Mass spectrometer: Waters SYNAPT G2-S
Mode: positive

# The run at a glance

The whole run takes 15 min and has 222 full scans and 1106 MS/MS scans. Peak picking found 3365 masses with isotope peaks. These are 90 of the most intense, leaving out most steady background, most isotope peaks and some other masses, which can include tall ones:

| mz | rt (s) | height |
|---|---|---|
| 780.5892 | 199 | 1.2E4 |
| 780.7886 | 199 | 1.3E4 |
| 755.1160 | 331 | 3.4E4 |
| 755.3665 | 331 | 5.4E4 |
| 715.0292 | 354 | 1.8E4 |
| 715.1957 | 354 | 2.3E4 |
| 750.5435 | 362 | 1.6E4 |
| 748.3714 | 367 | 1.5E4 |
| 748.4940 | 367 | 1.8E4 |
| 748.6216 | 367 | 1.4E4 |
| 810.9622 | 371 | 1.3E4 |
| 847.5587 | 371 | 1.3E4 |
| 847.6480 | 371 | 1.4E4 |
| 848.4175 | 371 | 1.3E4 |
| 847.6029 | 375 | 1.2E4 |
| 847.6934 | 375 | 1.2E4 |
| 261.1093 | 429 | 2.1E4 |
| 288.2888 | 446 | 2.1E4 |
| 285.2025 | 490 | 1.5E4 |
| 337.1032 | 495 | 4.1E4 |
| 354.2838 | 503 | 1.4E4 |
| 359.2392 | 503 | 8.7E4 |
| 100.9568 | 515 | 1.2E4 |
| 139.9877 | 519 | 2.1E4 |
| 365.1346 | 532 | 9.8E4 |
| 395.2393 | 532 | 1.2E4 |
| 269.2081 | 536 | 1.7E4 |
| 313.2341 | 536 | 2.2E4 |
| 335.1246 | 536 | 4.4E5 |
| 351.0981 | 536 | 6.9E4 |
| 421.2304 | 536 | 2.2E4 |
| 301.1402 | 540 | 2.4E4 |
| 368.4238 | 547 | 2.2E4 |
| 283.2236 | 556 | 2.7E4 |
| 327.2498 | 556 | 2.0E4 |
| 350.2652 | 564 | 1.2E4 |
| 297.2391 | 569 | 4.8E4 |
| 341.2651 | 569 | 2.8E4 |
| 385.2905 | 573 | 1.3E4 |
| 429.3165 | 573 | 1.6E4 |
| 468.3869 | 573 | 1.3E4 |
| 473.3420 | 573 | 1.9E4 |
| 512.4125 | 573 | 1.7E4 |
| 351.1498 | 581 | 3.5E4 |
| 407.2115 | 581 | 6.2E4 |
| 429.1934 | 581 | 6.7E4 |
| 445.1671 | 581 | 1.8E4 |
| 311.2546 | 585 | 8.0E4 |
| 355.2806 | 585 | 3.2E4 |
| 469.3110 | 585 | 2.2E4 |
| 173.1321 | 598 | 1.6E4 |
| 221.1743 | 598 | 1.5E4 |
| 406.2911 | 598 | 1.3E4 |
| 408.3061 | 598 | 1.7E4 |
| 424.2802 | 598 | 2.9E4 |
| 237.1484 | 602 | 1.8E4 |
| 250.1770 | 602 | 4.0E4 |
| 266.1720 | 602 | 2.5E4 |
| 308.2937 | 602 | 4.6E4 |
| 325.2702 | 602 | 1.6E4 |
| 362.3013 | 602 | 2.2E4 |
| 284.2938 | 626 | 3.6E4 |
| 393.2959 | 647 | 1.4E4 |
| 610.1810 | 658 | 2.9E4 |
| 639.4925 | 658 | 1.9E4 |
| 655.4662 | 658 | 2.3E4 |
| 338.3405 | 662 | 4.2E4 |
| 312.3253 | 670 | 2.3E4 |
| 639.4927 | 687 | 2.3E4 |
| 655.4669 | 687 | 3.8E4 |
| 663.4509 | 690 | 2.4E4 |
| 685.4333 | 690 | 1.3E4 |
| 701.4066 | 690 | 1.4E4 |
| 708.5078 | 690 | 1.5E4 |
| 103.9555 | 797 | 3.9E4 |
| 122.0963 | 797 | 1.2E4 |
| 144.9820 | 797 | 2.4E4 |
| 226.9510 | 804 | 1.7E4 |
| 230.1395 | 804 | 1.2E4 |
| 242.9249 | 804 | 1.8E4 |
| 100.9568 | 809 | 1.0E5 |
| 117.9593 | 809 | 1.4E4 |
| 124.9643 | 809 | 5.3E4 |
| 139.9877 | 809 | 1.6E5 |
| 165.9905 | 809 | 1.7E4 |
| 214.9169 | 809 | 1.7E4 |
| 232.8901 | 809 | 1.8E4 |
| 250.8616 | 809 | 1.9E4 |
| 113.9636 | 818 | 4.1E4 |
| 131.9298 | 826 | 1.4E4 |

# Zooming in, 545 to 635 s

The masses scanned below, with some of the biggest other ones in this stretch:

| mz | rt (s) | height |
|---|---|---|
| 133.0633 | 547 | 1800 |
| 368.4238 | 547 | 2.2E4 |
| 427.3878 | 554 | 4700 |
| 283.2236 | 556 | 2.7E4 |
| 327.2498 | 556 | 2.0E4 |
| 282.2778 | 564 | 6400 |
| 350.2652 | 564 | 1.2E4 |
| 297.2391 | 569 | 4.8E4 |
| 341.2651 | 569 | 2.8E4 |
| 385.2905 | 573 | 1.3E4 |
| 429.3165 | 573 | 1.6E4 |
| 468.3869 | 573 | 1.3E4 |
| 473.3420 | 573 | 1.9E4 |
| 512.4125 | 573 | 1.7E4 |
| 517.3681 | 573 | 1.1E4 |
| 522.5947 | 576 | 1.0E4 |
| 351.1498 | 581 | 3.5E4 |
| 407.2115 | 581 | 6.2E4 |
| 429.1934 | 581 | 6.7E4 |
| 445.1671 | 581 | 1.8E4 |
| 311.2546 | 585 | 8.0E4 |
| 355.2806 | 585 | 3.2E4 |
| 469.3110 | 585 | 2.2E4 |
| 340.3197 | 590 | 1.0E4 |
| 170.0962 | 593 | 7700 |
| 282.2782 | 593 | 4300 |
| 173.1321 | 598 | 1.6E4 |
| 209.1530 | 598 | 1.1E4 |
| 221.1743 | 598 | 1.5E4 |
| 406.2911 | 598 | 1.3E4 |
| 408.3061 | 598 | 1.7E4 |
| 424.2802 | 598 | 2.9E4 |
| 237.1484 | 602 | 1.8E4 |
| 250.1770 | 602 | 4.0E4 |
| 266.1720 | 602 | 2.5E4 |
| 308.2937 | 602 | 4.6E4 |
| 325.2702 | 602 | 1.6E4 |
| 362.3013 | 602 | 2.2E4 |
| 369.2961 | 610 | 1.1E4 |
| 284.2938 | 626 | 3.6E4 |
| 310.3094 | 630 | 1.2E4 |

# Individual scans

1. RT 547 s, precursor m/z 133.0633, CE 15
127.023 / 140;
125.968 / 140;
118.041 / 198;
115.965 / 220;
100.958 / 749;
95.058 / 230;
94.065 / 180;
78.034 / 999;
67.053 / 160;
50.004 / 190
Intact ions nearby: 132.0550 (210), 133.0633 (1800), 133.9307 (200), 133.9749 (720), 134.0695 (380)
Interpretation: No formula scored well. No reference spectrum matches. The spectrum may be mixed.

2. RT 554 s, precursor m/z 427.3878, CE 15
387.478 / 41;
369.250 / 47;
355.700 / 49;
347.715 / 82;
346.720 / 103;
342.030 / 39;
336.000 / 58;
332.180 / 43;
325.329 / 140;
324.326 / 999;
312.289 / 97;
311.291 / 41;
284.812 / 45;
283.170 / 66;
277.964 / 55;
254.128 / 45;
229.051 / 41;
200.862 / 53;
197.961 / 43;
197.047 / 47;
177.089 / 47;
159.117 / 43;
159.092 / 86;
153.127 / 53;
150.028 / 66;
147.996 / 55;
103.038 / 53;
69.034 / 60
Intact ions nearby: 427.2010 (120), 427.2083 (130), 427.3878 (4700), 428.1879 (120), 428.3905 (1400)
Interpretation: Tentative formulas, best first: C25H51N2O3+, score 0.27. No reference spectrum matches.

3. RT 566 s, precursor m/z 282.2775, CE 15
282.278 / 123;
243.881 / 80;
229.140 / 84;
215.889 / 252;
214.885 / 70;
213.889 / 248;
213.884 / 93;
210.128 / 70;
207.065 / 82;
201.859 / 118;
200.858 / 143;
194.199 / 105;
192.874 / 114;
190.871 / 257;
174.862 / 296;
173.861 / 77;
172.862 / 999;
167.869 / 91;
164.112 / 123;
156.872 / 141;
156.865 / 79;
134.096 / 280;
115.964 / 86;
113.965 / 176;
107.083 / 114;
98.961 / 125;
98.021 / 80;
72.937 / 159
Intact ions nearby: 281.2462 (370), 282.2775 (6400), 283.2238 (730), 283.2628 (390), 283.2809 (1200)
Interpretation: Tentative composition C18H36NO+. Much of the strong signal is not assigned to this ion.

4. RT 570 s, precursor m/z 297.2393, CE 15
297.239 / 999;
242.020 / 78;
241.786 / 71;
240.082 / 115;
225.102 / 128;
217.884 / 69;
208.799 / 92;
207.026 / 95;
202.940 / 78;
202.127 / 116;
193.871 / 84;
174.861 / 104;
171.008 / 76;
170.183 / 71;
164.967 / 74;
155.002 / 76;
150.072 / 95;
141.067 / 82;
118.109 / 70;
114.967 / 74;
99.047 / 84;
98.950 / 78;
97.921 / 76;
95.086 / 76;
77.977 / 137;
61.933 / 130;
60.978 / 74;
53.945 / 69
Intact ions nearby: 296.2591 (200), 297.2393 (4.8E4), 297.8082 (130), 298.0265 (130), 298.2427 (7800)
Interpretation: Reads as siloxane background ion. This scan alone may not settle the call.

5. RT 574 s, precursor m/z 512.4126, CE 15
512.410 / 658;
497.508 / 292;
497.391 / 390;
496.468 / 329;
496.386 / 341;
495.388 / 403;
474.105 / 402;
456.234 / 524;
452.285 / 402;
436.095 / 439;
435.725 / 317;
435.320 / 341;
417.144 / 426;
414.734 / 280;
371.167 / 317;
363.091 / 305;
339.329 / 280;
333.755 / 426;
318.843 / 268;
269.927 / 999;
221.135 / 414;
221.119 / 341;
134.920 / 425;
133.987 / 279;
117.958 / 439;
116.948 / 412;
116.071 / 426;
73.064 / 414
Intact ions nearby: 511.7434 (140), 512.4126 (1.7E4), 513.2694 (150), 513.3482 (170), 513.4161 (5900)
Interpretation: Precursor loses NH3 to 495.388. No formula scored well. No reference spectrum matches.

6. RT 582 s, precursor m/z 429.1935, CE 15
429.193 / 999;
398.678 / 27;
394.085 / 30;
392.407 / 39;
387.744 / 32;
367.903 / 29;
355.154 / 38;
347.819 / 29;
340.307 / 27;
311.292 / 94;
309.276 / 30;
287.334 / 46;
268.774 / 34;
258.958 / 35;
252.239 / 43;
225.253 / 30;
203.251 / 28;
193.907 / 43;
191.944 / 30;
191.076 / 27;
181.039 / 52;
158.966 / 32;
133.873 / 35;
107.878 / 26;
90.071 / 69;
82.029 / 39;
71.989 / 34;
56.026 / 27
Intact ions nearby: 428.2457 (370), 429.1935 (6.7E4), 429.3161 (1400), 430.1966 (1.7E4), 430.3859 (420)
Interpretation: Ion formula C26H31NaO2P+; adduct and structure open. Another ion of the same compound would help confirm this.

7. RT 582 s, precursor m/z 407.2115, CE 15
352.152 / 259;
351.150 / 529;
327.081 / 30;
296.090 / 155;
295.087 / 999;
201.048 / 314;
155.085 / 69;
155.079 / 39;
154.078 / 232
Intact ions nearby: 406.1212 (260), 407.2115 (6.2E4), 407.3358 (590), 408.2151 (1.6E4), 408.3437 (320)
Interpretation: Appears at about the same time as scan 6, and together they fit one molecule, C26H31O2P, as [M+Na]+ there and [M+H]+ here. That would make the ion C26H32O2P+.
Annotated peaks: 351.150 = C22H24O2P+ (loss of C4H8) | 295.087 = C18H16O2P+

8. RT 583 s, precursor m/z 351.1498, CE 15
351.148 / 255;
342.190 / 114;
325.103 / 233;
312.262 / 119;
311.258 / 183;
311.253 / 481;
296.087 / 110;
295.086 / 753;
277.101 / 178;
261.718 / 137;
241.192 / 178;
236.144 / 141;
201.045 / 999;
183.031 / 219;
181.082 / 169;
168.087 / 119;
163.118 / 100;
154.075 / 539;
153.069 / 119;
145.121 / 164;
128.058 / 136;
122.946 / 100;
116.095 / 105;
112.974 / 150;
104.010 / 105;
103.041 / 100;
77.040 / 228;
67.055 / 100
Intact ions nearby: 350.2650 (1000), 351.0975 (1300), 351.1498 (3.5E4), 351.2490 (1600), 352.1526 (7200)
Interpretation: Comes out with scan 7, which has this ion among its fragments, so it may be a piece formed before the scan. Without that clue: No formula scored well. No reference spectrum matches.

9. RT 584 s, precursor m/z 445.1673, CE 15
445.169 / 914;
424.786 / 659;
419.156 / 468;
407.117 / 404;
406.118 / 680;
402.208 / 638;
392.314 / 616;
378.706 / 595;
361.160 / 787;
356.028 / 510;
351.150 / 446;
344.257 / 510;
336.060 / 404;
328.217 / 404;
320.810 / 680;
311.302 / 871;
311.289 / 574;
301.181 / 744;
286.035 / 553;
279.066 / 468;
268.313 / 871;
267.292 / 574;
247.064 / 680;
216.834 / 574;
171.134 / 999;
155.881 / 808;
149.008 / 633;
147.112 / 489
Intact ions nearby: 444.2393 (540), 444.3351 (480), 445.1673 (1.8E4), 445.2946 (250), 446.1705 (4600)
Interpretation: Appears at about the same time as scan 7, and the two masses fit one molecule, C26H31O2P, as [M+H]+ there and [M+K]+ here. That would make the ion C26H31KO2P+.

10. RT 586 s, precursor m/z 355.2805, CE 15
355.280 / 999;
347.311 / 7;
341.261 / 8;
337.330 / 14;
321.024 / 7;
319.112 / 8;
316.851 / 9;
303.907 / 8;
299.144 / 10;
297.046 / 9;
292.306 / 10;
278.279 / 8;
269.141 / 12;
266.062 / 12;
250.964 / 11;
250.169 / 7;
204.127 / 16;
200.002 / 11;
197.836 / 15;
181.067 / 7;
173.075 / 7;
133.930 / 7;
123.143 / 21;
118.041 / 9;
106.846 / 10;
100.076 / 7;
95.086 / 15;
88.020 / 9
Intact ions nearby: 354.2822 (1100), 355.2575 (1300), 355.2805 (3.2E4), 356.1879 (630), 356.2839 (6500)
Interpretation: No formula scored well. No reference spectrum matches.

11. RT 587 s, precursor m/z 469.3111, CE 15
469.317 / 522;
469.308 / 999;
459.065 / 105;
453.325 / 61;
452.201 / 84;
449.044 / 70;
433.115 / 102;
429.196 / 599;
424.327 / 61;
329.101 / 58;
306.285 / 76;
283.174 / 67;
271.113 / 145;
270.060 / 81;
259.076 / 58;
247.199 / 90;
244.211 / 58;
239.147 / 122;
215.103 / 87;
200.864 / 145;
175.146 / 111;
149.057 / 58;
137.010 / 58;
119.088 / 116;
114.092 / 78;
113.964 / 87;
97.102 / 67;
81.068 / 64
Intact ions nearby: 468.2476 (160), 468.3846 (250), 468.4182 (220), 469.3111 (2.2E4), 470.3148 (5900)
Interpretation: No formula scored well. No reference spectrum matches.

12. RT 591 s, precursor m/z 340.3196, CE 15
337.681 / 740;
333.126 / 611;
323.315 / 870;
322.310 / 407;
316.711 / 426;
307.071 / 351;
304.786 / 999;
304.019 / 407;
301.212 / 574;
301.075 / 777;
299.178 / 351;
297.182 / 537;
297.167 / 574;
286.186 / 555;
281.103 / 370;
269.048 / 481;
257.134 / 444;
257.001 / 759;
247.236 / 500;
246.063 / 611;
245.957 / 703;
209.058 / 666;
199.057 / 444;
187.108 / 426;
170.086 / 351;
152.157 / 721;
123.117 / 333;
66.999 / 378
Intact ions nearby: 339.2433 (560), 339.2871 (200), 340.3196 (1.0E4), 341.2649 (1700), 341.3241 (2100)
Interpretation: Tentative composition C21H42NO2+. Much of the strong signal is not assigned to this ion.

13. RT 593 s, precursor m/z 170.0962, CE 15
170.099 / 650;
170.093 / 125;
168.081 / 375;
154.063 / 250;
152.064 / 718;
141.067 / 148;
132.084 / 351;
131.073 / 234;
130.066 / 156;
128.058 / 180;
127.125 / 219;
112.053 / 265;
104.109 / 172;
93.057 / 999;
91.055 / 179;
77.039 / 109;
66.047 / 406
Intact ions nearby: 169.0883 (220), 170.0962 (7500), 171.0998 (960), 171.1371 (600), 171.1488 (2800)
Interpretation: No formula scored well. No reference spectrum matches.

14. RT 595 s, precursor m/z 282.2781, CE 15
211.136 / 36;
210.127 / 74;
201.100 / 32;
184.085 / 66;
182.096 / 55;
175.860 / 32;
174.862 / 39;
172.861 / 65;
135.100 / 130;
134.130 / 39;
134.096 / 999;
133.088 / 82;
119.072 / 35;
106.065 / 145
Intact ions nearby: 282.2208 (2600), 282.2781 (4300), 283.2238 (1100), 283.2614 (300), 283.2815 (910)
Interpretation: Tentative composition C18H36NO+.

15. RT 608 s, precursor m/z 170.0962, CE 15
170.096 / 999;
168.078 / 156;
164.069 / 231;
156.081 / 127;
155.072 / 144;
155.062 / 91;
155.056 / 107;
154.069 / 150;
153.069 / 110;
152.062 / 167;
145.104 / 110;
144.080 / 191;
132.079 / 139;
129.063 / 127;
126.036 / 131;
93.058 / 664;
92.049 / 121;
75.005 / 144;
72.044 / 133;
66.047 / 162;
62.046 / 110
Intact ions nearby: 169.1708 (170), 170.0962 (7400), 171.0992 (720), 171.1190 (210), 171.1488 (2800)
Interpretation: Ion formula C12H12N+; adduct and structure open.

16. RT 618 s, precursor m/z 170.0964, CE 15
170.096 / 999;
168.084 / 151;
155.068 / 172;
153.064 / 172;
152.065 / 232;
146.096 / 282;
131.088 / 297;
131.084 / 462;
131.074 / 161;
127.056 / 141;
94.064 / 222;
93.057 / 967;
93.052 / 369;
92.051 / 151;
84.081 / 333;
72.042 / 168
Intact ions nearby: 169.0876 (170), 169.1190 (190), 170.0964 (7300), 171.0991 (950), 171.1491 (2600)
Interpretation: Tentative composition C12H12N+.

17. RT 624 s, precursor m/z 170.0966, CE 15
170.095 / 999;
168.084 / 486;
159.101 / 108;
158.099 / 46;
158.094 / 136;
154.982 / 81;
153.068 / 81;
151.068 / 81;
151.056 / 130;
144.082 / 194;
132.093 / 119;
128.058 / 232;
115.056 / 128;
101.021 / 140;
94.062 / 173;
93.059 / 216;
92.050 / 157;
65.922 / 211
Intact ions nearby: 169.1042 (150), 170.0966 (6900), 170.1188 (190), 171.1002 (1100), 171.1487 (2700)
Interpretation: Ion formula C12H12N+; adduct and structure open. This scan alone may not settle the call.

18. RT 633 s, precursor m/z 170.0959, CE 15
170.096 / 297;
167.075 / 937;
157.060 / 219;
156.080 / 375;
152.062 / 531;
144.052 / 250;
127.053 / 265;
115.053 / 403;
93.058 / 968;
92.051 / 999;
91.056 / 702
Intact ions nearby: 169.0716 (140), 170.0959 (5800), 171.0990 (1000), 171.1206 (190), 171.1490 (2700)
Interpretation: Ion formula C12H12N+; adduct and structure open.

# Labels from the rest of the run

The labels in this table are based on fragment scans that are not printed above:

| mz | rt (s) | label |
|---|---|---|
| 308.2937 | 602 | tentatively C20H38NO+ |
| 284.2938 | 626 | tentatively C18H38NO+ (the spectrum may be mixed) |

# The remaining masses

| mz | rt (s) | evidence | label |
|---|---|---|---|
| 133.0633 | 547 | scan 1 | no label |
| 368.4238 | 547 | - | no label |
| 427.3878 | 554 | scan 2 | no label |
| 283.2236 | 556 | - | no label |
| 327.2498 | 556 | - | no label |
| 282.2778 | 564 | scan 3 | tentatively C18H36NO+ (the spectrum may be mixed) |
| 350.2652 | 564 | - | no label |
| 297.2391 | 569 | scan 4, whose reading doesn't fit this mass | probably an ethoxylated polymer, in a series with steps of C2H4O |
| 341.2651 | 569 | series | probably an ethoxylated polymer, in a series with steps of C2H4O |
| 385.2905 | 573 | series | probably an ethoxylated polymer, in a series with steps of C2H4O |
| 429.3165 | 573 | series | probably an ethoxylated polymer, in a series with steps of C2H4O |
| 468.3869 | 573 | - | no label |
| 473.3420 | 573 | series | probably an ethoxylated polymer, in a series with steps of C2H4O |
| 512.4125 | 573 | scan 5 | no label |
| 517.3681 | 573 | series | probably an ethoxylated polymer, in a series with steps of C2H4O |
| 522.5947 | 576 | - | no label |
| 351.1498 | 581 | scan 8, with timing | probably an in-source fragment of the molecule that gives 407.2115 (C26H31O2P) |
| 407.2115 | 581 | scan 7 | probably C26H31O2P [M+H]+ |
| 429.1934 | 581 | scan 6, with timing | probably [M+Na]+ of the molecule that gives 407.2115 (C26H31O2P) |
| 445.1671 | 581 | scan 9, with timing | probably [M+K]+ of the molecule that gives 407.2115 (C26H31O2P) |
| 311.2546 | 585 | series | probably an ethoxylated polymer, in a series with steps of C2H4O |
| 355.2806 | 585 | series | probably an ethoxylated polymer, in a series with steps of C2H4O |
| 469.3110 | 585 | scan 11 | no label |
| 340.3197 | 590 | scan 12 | tentatively C21H42NO2+ (the spectrum may be mixed) |
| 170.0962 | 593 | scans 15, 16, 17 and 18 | probably C12H12N+ |
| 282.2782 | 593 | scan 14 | tentatively C18H36NO+ |
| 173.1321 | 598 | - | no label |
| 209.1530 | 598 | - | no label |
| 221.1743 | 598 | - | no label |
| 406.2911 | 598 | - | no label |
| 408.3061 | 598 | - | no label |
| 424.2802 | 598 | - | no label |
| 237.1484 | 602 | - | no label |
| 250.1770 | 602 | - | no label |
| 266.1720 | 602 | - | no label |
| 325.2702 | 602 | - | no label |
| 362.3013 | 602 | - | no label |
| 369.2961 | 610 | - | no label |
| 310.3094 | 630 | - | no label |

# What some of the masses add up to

- At 581 s, 4 masses probably come from one molecule, C26H31O2P: 407.2115 [M+H]+, 429.1934 [M+Na]+, 445.1671 [M+K]+ and 351.1498 fragment.